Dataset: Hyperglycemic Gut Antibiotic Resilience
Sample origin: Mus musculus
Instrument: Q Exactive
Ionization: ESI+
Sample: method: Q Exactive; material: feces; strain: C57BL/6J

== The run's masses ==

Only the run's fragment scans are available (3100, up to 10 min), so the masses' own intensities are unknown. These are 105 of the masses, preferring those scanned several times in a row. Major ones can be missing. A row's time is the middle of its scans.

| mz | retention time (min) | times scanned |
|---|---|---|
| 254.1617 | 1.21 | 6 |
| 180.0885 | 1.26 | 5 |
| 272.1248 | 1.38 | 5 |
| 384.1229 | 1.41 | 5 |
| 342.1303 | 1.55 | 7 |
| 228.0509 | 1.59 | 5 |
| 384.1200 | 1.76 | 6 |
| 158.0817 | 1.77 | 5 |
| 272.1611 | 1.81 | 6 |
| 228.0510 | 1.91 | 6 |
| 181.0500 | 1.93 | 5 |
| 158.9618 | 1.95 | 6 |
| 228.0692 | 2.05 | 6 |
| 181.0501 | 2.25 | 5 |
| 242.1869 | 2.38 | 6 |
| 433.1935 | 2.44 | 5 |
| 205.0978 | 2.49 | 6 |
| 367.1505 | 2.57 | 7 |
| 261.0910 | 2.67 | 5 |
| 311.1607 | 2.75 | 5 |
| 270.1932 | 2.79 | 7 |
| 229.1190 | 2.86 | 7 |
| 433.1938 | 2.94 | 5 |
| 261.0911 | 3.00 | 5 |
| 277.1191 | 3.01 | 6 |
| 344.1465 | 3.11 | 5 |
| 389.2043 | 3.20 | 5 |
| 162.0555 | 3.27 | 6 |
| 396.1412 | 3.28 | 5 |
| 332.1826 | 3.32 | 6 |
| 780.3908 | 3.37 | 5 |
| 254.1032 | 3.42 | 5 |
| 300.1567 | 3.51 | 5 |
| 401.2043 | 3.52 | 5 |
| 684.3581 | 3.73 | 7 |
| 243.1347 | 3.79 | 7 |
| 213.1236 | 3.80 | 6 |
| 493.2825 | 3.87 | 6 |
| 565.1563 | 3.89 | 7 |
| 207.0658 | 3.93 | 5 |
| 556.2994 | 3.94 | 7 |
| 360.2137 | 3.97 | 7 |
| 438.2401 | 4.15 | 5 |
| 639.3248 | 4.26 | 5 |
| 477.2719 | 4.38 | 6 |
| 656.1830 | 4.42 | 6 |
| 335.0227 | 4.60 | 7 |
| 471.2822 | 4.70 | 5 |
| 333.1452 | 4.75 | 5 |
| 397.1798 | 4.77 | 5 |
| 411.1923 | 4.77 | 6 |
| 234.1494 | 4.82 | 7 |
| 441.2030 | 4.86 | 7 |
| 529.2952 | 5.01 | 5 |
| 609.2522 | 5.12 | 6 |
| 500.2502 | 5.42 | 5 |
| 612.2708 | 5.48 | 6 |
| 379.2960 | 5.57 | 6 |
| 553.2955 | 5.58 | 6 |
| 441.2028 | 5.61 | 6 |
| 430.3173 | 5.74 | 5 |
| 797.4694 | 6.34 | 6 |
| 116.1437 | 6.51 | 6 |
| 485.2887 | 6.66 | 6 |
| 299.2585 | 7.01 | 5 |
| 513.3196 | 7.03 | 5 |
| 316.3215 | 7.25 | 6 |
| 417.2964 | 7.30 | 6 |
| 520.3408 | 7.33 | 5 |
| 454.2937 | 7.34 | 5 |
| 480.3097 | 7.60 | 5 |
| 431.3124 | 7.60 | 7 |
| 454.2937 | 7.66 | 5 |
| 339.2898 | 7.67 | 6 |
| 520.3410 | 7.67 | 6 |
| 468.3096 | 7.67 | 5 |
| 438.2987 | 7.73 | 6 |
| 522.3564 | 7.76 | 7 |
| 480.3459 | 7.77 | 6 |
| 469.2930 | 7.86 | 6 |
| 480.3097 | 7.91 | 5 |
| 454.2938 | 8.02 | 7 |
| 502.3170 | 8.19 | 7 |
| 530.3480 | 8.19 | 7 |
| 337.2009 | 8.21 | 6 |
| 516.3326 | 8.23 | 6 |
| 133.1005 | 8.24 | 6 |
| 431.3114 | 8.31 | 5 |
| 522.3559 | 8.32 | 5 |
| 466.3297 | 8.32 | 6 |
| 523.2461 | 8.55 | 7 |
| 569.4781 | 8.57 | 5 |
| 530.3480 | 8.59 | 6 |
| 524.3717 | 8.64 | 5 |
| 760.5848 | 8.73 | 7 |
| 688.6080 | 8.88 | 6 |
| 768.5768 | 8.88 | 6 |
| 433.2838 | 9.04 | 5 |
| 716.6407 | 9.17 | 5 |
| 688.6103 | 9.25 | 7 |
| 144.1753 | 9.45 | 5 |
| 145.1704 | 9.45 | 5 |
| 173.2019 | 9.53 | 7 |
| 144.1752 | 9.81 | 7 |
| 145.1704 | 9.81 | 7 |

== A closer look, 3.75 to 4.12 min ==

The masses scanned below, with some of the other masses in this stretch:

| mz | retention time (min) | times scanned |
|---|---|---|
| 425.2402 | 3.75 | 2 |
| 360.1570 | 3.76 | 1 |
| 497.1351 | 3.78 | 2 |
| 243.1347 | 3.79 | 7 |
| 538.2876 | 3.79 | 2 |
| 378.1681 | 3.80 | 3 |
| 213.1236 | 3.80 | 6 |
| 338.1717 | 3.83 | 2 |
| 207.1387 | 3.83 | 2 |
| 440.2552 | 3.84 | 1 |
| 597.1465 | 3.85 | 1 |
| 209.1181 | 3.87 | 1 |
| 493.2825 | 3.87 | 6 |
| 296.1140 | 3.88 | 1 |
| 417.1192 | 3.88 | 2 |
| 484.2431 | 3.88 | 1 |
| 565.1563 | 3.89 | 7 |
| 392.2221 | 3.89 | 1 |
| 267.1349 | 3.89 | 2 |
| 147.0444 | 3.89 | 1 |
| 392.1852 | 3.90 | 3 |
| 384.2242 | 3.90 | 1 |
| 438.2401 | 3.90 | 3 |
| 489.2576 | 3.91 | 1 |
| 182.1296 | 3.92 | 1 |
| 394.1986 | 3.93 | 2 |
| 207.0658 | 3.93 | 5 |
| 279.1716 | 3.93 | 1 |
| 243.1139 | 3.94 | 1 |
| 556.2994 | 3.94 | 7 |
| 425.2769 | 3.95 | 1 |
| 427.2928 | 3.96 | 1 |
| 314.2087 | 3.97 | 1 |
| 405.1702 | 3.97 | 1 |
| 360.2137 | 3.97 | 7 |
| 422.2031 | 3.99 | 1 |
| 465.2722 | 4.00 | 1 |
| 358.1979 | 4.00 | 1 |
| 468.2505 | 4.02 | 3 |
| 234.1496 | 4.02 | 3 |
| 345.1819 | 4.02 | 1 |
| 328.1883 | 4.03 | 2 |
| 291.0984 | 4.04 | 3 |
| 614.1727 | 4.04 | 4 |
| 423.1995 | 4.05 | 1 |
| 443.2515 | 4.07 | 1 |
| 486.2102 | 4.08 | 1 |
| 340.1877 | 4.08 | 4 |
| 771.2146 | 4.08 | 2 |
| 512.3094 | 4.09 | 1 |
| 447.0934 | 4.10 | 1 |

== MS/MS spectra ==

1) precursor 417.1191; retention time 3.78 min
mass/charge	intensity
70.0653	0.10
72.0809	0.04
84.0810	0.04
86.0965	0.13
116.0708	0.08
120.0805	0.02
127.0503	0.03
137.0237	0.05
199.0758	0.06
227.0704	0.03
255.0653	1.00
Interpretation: Mass differences fit C6H10O5 to 255.0653. Fragments with one fitting formula: 116.0708 C5H10NO2+, 86.0965 C5H12N+, 70.0653 C4H8N+.

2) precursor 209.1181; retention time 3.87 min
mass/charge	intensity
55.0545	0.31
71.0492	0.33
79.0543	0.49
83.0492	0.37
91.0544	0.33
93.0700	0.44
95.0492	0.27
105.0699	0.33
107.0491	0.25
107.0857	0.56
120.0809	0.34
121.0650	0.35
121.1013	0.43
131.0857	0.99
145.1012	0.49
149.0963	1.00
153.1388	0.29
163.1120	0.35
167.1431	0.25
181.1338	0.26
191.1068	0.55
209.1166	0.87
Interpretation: Mass differences fit H2O to 191.1068, CH2O2 to 163.1120, C2H4O2 to 149.0963, CH2O2 + H2O to 145.1012. Fragments with one fitting formula: 163.1120 C11H15O+, 149.0963 C10H13O+, 145.1012 C11H13+, 131.0857 C10H11+, 121.1013 C9H13+, 121.0650 C8H9O+, 107.0857 C8H11+, 107.0491 C7H7O+, 105.0699 C8H9+, 95.0492 C6H7O+, 93.0700 C7H9+, 91.0544 C7H7+, 83.0492 C5H7O+, 79.0543 C6H7+, 71.0492 C4H7O+, 55.0545 C4H7+.

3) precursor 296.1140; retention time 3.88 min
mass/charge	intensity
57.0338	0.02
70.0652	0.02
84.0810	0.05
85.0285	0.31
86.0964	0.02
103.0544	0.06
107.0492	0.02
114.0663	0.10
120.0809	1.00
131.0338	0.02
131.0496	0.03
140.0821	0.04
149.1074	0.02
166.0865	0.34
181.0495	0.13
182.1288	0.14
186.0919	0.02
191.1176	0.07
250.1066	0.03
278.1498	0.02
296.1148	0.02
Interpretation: Ion C14H18NO6+, likely [M+H]+ of C14H17NO6; structure open. Likely class: Carboxylic acids and derivatives.
Chance of each structure for C14H17NO6 [M+H]+:
- O=C(CCC(O)C(=O)O)NC(Cc1ccccc1)C(=O)O (in silico), p=0.20
- 2-[[(1R)-1-carboxy-2-phenylethyl]amino]pentanedioic acid, O=C(O)CCC(NC(Cc1ccccc1)C(=O)O)C(=O)O, p=0.03
- not listed, p=0.77
Peak formulas, by exact mass:
- 84.0810: C5H10N+
- 85.0285: C4H5O2+
- 103.0544: C8H7+
- 120.0809: C8H10N+
- 166.0865: C9H12NO2+
- 181.0495: C9H9O4+
- 296.1148: precursor

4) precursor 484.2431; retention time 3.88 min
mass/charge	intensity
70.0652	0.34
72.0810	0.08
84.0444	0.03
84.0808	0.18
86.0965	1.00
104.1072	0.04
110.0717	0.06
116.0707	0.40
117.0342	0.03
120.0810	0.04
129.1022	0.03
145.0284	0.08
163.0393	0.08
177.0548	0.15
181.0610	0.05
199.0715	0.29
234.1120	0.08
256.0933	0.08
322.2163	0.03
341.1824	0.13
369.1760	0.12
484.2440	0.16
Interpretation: Fragments with one fitting formula: 116.0707 C5H10NO2+, 86.0965 C5H12N+, 84.0808 C5H10N+, 72.0810 C4H10N+, 70.0652 C4H8N+.

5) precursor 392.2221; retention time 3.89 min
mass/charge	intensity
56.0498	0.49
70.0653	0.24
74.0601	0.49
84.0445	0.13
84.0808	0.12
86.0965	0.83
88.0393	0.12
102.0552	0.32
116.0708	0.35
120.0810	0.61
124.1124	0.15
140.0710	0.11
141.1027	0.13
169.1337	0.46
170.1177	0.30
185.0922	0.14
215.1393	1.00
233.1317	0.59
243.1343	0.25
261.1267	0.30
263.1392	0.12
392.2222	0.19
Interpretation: Ion C17H34N3O5S+, likely [M+H]+ of C17H33N3O5S; structure open.
Peak formulas, by exact mass:
- 56.0498: C3H6N+
- 70.0653: C4H8N+
- 74.0601: C3H8NO+
- 84.0445: C4H6NO+
- 84.0808: C5H10N+
- 86.0965: C5H12N+
- 88.0393: C3H6NO2+
- 102.0552: C4H8NO2+
- 116.0708: C5H10NO2+
- 120.0810: C8H10N+
- 124.1124: C8H14N+
- 140.0710: C7H10NO2+
- 141.1027: C7H13N2O+
- 169.1337: C9H17N2O+
- 170.1177: C9H16NO2+
- 185.0922: C8H13N2O3+
- 215.1393: C10H19N2O3+
- 233.1317: C10H21N2O2S+
- 243.1343: C11H19N2O4+
- 261.1267: C11H21N2O3S+
- 263.1392: C14H19N2O3+
- 392.2222: precursor

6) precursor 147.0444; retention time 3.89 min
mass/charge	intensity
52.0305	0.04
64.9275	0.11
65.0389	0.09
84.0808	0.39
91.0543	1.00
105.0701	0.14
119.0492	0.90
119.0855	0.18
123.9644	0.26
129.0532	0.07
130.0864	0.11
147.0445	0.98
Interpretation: Mass differences fit CO to 119.0492. Fragments with one fitting formula: 91.0543 C7H7+, 84.0808 C5H10N+, 65.0389 C5H5+.

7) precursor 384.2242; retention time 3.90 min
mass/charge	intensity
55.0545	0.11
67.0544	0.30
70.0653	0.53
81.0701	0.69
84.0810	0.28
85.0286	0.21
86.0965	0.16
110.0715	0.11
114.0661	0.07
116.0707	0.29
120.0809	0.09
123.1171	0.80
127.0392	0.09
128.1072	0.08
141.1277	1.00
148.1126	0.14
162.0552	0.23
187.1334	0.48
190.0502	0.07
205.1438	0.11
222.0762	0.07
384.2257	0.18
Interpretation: Candidate ion formulas, none certain: C16H34NO9+ 0.61; C17H30N5O5+ 0.10. Assuming C16H34NO9+: assigned ions: 205.1438 C10H21O4+, 190.0502 C10H8NO3+, 187.1334 C10H19O3+, 162.0552 C9H8NO2+, 141.1277 C9H17O+, 127.0392 C6H7O3+, 123.1171 C9H15+, 85.0286 C4H5O2+, 81.0701 C6H9+, 67.0544 C5H7+, 55.0545 C4H7+.

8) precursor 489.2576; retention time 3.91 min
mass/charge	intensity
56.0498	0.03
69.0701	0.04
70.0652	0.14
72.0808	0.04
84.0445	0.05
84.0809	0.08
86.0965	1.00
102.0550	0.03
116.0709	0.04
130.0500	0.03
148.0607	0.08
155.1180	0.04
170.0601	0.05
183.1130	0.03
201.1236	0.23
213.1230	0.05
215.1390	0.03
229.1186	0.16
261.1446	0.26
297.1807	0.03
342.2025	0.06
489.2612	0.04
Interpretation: Ion C21H37N4O9+, likely [M+H]+ of C21H36N4O9; structure open. Likely class: Polypeptides.
Peak formulas, by exact mass:
- 70.0652: C4H8N+
- 84.0445: C4H6NO+
- 84.0809: C5H10N+
- 86.0965: C5H12N+
- 116.0709: C5H10NO2+
- 148.0607: C5H10NO4+
- 155.1180: C8H15N2O+
- 170.0601: C11H8NO+
- 201.1236: C9H17N2O3+
- 213.1230: C10H17N2O3+
- 229.1186: C10H17N2O4+
- 261.1446: C11H21N2O5+
- 342.2025: C16H28N3O5+
- 489.2612: precursor

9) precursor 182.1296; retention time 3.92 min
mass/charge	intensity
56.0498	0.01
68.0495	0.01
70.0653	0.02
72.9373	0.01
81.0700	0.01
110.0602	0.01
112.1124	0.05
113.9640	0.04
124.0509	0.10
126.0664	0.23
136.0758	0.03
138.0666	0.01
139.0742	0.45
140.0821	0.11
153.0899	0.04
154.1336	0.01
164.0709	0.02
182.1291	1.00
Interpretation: Ion C9H16N3O+, likely [M+H]+ of C9H15N3O; structure open.
Peak formulas, by exact mass:
- 70.0653: C4H8N+
- 112.1124: C7H14N+
- 124.0509: C5H6N3O+
- 126.0664: C5H8N3O+
- 136.0758: C8H10NO+
- 139.0742: C6H9N3O+•
- 140.0821: C6H10N3O+
- 182.1291: precursor

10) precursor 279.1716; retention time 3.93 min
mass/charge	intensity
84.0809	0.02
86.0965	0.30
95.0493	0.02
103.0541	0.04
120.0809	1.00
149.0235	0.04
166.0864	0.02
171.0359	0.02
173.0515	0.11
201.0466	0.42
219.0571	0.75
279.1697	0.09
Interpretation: Ion formula probably C15H23N2O3+.
Peak formulas, by exact mass:
- 86.0965: C5H12N+
- 120.0809: C8H10N+
- 149.0235: C8H5O3+
- 279.1697: precursor

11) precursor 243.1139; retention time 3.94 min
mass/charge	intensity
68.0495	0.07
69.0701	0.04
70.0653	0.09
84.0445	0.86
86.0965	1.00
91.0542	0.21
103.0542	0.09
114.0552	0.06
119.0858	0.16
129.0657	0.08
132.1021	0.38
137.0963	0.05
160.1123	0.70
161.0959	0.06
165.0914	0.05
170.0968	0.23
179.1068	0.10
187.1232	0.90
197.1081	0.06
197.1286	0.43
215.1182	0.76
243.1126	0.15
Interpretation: Ion formula probably C14H15N2O2+. Likely class: Carboxylic acids and derivatives.
Chance of each structure:
- cyclo(-L-Phe-D-6-Hyp), O=C1C(Cc2ccccc2)N=C(O)C2(O)CCCN12 as [M+H-H2O]+, p=0.25
- cyclo(6,7-en-Pro-Phe), O=C1NC(Cc2ccccc2)C(=O)N2CCC=C12 as [M+H]+, p=0.15
- 3S-hydroxylcyclo(S-Pro-S-Phe), O=C1NC(Cc2ccccc2)C(=O)N2C(O)CCC12 as [M+H-H2O]+, p=0.07
- not listed, p=0.53
Peak formulas, by exact mass:
- 68.0495: C4H6N+
- 70.0653: C4H8N+
- 84.0445: C4H6NO+
- 91.0542: C7H7+
- 103.0542: C8H7+
- 114.0552: C5H8NO2+
- 119.0858: C9H11+
- 129.0657: C5H9N2O2+
- 160.1123: C11H14N+
- 161.0959: C11H13O+
- 165.0914: C10H13O2+
- 170.0968: C12H12N+
- 187.1232: C12H15N2+
- 197.1081: C13H13N2+
- 215.1182: C13H15N2O+
- 243.1126: precursor

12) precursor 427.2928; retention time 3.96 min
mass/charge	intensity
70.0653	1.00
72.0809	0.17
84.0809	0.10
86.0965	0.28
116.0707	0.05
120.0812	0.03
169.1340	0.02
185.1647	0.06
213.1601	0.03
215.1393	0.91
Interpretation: Ion C21H39N4O5+, likely [M+H]+ of C21H38N4O5; structure open.
Chance of each structure for C21H38N4O5 [M+H]+:
- CC(C)CC(NC(=O)C(N)C(C)C)C(=O)N1CCCC1C(=O)NC(C(=O)O)C(C)C, p=0.15
- CCC(C)C(NC(=O)C(N)C(C)C)C(=O)N1CCCC1C(=O)NC(C(=O)O)C(C)C (in silico), p=0.07
- not listed, p=0.78
Peak formulas, by exact mass:
- 70.0653: C4H8N+
- 72.0809: C4H10N+
- 84.0809: C5H10N+
- 86.0965: C5H12N+
- 116.0707: C5H10NO2+
- 185.1647: C10H21N2O+
- 215.1393: C10H19N2O3+

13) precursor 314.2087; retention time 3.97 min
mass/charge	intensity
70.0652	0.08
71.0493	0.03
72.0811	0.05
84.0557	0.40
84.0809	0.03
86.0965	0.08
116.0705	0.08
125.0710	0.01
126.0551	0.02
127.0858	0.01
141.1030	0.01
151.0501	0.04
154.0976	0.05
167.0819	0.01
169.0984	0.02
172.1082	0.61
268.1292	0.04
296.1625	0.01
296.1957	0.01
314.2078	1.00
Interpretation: Ion C15H28N3O4+, likely [M+H]+ of C15H27N3O4; structure open.
Chance of each structure for C15H27N3O4 [M+H]+:
- CC(C)=CCCC(C(=O)O)C1CN(CC(O)CCO)C(=N)N1, p=0.45
- CC(C)CC1CC(C(=O)O)C2CN(CC(O)CCO)C(=N)N12 (in silico), p=0.03
- not listed, p=0.52
Peak formulas, by exact mass:
- 70.0652: C4H8N+
- 71.0493: C4H7O+
- 72.0811: C4H10N+
- 84.0557: C3H6N3+
- 84.0809: C5H10N+
- 86.0965: C5H12N+
- 116.0705: C5H10NO2+
- 151.0501: C7H7N2O2+
- 154.0976: C7H12N3O+
- 172.1082: C7H14N3O2+
- 314.2078: precursor

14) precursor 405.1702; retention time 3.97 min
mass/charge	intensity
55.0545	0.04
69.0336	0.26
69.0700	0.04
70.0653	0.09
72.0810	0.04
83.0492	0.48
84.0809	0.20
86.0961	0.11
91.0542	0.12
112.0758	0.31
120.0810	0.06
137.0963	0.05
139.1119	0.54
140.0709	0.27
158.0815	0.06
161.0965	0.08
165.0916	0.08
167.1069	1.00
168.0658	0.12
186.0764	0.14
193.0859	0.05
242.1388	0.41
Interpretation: Candidate ion formulas, none certain: C17H29N2O7S+ 0.58. Assuming C17H29N2O7S+: assigned ions: 242.1388 C12H20NO4+, 193.0859 C11H13O3+, 186.0764 C8H12NO4+, 168.0658 C8H10NO3+, 167.1069 C10H15O2+, 165.0916 C10H13O2+, 161.0965 C11H13O+, 158.0815 C7H12NO3+, 140.0709 C7H10NO2+, 139.1119 C9H15O+, 137.0963 C9H13O+, 120.0810 C8H10N+, 112.0758 C6H10NO+, 91.0542 C7H7+, 86.0961 C5H12N+, 84.0809 C5H10N+, 83.0492 C5H7O+, 72.0810 C4H10N+, 70.0653 C4H8N+, 69.0700 C5H9+, 69.0336 C4H5O+.

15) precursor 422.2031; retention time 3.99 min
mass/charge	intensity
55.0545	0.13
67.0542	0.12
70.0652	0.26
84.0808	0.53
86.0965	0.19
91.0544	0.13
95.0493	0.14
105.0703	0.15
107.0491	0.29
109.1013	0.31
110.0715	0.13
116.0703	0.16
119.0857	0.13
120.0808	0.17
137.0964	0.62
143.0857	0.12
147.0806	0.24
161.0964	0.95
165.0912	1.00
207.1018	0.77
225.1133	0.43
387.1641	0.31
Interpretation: Ion formula C18H32NO10+; adduct and structure open.
Peak formulas, by exact mass:
- 55.0545: C4H7+
- 67.0542: C5H7+
- 91.0544: C7H7+
- 95.0493: C6H7O+
- 105.0703: C8H9+
- 107.0491: C7H7O+
- 109.1013: C8H13+
- 119.0857: C9H11+
- 137.0964: C9H13O+
- 143.0857: C11H11+
- 147.0806: C10H11O+
- 161.0964: C11H13O+
- 165.0912: C10H13O2+
- 207.1018: C12H15O3+
- 225.1133: C12H17O4+
- 387.1641: C18H27O9+

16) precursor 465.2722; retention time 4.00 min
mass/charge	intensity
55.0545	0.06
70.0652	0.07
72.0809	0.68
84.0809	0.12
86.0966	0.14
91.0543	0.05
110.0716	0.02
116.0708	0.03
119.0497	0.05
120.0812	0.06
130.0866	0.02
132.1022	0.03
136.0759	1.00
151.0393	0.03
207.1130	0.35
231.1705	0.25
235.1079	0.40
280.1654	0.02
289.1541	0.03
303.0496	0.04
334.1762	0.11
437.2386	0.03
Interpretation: Ion C23H37N4O6+, likely [M+H]+ of C23H36N4O6; structure open.
Peak formulas, by exact mass:
- 55.0545: C4H7+
- 70.0652: C4H8N+
- 72.0809: C4H10N+
- 84.0809: C5H10N+
- 86.0966: C5H12N+
- 91.0543: C7H7+
- 119.0497: C8H7O+
- 120.0812: C8H10N+
- 136.0759: C8H10NO+
- 207.1130: C11H15N2O2+
- 231.1705: C11H23N2O3+
- 235.1079: C12H15N2O3+
- 334.1762: C17H24N3O4+

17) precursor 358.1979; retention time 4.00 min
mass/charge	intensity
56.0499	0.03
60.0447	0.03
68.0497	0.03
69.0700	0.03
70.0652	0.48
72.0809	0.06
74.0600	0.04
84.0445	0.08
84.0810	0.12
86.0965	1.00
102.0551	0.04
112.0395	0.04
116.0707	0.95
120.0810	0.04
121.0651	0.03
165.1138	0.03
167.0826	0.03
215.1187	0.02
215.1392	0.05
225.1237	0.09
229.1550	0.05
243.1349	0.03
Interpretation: Ion C16H28N3O6+, likely [M+H]+ of C16H27N3O6; structure open. Likely class: Carboxylic acids and derivatives.
Chance of each structure for C16H27N3O6 [M+H]+:
- CCC(C)C(NC(=O)C(CO)NC(C)=O)C(=O)N1CCCC1C(=O)O (in silico), p=0.12
- not listed, p=0.88
Peak formulas, by exact mass:
- 70.0652: C4H8N+
- 72.0809: C4H10N+
- 84.0445: C4H6NO+
- 84.0810: C5H10N+
- 86.0965: C5H12N+
- 112.0395: C5H6NO2+
- 116.0707: C5H10NO2+
- 215.1392: C10H19N2O3+
- 225.1237: C11H17N2O3+
- 229.1550: C11H21N2O3+

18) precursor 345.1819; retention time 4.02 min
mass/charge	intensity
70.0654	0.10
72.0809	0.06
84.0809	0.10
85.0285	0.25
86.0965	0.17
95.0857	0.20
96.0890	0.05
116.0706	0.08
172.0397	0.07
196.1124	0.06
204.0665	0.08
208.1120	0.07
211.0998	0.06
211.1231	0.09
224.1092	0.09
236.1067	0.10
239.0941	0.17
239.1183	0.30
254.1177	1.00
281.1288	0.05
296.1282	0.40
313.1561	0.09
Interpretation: Ion formula probably C19H25N2O4+. This spectrum alone may not be enough to confirm it.
Peak formulas, by exact mass:
- 70.0654: C4H8N+
- 72.0809: C4H10N+
- 84.0809: C5H10N+
- 85.0285: C4H5O2+
- 86.0965: C5H12N+
- 95.0857: C7H11+
- 116.0706: C5H10NO2+
- 172.0397: C10H6NO2+
- 196.1124: C14H14N+
- 204.0665: C11H10NO3+
- 208.1120: C15H14N+
- 211.1231: C14H15N2+
- 236.1067: C16H14NO+
- 239.0941: C15H13NO2+•
- 239.1183: C15H15N2O+
- 254.1177: C16H16NO2+
- 281.1288: C17H17N2O2+
- 296.1282: C18H18NO3+
- 313.1561: C18H21N2O3+

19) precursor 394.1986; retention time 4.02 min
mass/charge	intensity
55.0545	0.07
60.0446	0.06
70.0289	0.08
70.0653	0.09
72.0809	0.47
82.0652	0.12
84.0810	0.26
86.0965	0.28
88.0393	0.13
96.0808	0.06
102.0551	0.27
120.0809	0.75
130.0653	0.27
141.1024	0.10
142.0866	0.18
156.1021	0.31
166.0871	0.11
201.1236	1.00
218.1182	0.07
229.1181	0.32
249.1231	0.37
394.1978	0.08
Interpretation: [M+H]+ of C19H27N3O6; probably Glu-Val-Phe, CC(C)C(NC(=O)C(N)CCC(=O)O)C(=O)NC(Cc1ccccc1)C(=O)O or a near isomer.
Peak formulas, by exact mass:
- 55.0545: C4H7+
- 60.0446: C2H6NO+
- 70.0289: C3H4NO+
- 70.0653: C4H8N+
- 72.0809: C4H10N+
- 82.0652: C5H8N+
- 84.0810: C5H10N+
- 86.0965: C5H12N+
- 88.0393: C3H6NO2+
- 96.0808: C6H10N+
- 102.0551: C4H8NO2+
- 120.0809: C8H10N+
- 130.0653: C9H8N+
- 141.1024: C7H13N2O+
- 142.0866: C7H12NO2+
- 156.1021: C8H14NO2+
- 166.0871: C9H12NO2+
- 201.1236: C9H17N2O3+
- 218.1182: C13H16NO2+
- 229.1181: C10H17N2O4+
- 249.1231: C13H17N2O3+
- 394.1978: precursor

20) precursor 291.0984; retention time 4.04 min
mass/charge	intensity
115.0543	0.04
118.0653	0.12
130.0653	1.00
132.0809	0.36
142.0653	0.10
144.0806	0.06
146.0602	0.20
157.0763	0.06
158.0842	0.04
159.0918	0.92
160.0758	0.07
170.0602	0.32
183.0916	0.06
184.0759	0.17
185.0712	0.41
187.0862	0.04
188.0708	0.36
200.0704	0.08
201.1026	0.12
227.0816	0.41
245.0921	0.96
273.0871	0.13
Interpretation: Tentatively Malonyltryptophan, O=C(O)CC(=O)NC(Cc1c[nH]c2ccccc12)C(=O)O (C14H14N2O5, [M+H]+). Likely class: Carboxylic acids and derivatives.
Chance of each structure for C14H14N2O5 [M+H]+:
- Malonyltryptophan, O=C(O)CC(=O)NC(Cc1c[nH]c2ccccc12)C(=O)O, p=0.68
- not listed, p=0.32
Peak formulas, by exact mass:
- 115.0543: C9H7+
- 118.0653: C8H8N+
- 130.0653: C9H8N+
- 132.0809: C9H10N+
- 142.0653: C10H8N+
- 144.0806: C10H10N+
- 146.0602: C9H8NO+
- 157.0763: C10H9N2+
- 159.0918: C10H11N2+
- 160.0758: C10H10NO+
- 170.0602: C11H8NO+
- 183.0916: C12H11N2+
- 184.0759: C12H10NO+
- 185.0712: C11H9N2O+
- 187.0862: C11H11N2O+
- 188.0708: C11H10NO2+
- 200.0704: C12H10NO2+
- 201.1026: C12H13N2O+
- 227.0816: C13H11N2O2+
- 245.0921: C13H13N2O3+
- 273.0871: C14H13N2O4+

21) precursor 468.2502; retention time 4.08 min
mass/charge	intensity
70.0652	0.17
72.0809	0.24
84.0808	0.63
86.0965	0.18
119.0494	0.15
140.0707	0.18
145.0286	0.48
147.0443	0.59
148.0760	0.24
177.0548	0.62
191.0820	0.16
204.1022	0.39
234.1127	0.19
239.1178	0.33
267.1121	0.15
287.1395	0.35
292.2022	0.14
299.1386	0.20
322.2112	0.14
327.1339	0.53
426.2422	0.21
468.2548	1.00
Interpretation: Candidate ion formulas, none certain: C26H34N3O5+ 0.84. The first would be C26H33N3O5 as [M+H]+. Assuming C26H34N3O5+: fragments: 327.1339 C18H19N2O4+, 299.1386 C17H19N2O3+, 292.2022 C16H26N3O2+, 287.1395 C16H19N2O3+, 267.1121 C16H15N2O2+, 239.1178 C15H15N2O+, 234.1127 C13H16NO3+, 204.1022 C12H14NO2+, 191.0820 C10H11N2O2+, 177.0548 C10H9O3+, 148.0760 C9H10NO+, 147.0443 C9H7O2+, 145.0286 C9H5O2+, 140.0707 C7H10NO2+, 119.0494 C8H7O+, 86.0965 C5H12N+, 84.0808 C5H10N+, 72.0809 C4H10N+, 70.0652 C4H8N+.

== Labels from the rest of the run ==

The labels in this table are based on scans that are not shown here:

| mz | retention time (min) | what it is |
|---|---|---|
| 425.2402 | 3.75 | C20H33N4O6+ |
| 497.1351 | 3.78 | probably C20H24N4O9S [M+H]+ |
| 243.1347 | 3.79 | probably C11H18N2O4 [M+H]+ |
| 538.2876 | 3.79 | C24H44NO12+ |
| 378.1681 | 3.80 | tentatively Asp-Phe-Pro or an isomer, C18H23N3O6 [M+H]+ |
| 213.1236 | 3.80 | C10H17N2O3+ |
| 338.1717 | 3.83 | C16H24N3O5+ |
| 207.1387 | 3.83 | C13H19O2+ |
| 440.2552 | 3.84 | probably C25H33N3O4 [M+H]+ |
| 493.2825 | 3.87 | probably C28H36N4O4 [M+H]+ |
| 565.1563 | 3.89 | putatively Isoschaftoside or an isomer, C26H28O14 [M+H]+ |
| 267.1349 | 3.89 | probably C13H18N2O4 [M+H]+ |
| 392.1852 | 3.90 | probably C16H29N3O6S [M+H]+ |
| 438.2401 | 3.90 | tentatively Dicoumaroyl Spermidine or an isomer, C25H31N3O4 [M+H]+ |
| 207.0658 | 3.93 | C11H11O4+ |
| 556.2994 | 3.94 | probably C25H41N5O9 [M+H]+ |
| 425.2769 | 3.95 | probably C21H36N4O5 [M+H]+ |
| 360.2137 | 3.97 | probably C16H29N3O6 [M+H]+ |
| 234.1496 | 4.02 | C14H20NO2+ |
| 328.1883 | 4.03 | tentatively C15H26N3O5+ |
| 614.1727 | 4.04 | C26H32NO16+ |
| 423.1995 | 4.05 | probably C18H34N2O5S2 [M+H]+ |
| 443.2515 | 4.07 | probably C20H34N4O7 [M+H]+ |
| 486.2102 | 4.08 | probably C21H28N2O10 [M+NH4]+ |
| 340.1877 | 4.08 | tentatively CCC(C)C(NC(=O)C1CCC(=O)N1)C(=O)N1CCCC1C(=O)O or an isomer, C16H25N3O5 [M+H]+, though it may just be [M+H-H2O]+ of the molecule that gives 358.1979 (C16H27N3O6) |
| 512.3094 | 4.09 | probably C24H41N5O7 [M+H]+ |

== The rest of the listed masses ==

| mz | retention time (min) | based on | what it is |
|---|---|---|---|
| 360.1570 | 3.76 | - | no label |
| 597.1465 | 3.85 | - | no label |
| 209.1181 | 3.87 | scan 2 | no label |
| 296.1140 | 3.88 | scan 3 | probably C14H17NO6 [M+H]+ |
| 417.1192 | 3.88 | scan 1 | no label |
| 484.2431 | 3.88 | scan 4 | no label |
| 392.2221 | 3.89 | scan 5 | probably C17H33N3O5S [M+H]+ |
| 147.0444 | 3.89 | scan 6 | no label |
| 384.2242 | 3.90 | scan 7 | no label |
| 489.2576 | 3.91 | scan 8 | probably C21H36N4O9 [M+H]+ |
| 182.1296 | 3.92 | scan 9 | probably C9H15N3O [M+H]+ |
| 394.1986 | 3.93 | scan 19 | likely Glu-Val-Phe or an isomer, C19H27N3O6 [M+H]+ |
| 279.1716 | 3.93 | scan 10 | tentatively C15H23N2O3+ |
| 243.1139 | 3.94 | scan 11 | tentatively C14H15N2O2+ |
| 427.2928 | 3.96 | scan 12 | probably C21H38N4O5 [M+H]+ |
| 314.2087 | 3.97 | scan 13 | probably C15H27N3O4 [M+H]+ |
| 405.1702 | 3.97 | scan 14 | no label |
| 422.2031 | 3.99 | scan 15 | C18H32NO10+ |
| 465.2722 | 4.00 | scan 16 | probably C23H36N4O6 [M+H]+ |
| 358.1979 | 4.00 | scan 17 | probably C16H27N3O6 [M+H]+ |
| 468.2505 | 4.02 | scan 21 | no label |
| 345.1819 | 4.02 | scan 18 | tentatively C19H25N2O4+ |
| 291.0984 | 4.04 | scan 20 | tentatively Malonyltryptophan, C14H14N2O5 [M+H]+ |
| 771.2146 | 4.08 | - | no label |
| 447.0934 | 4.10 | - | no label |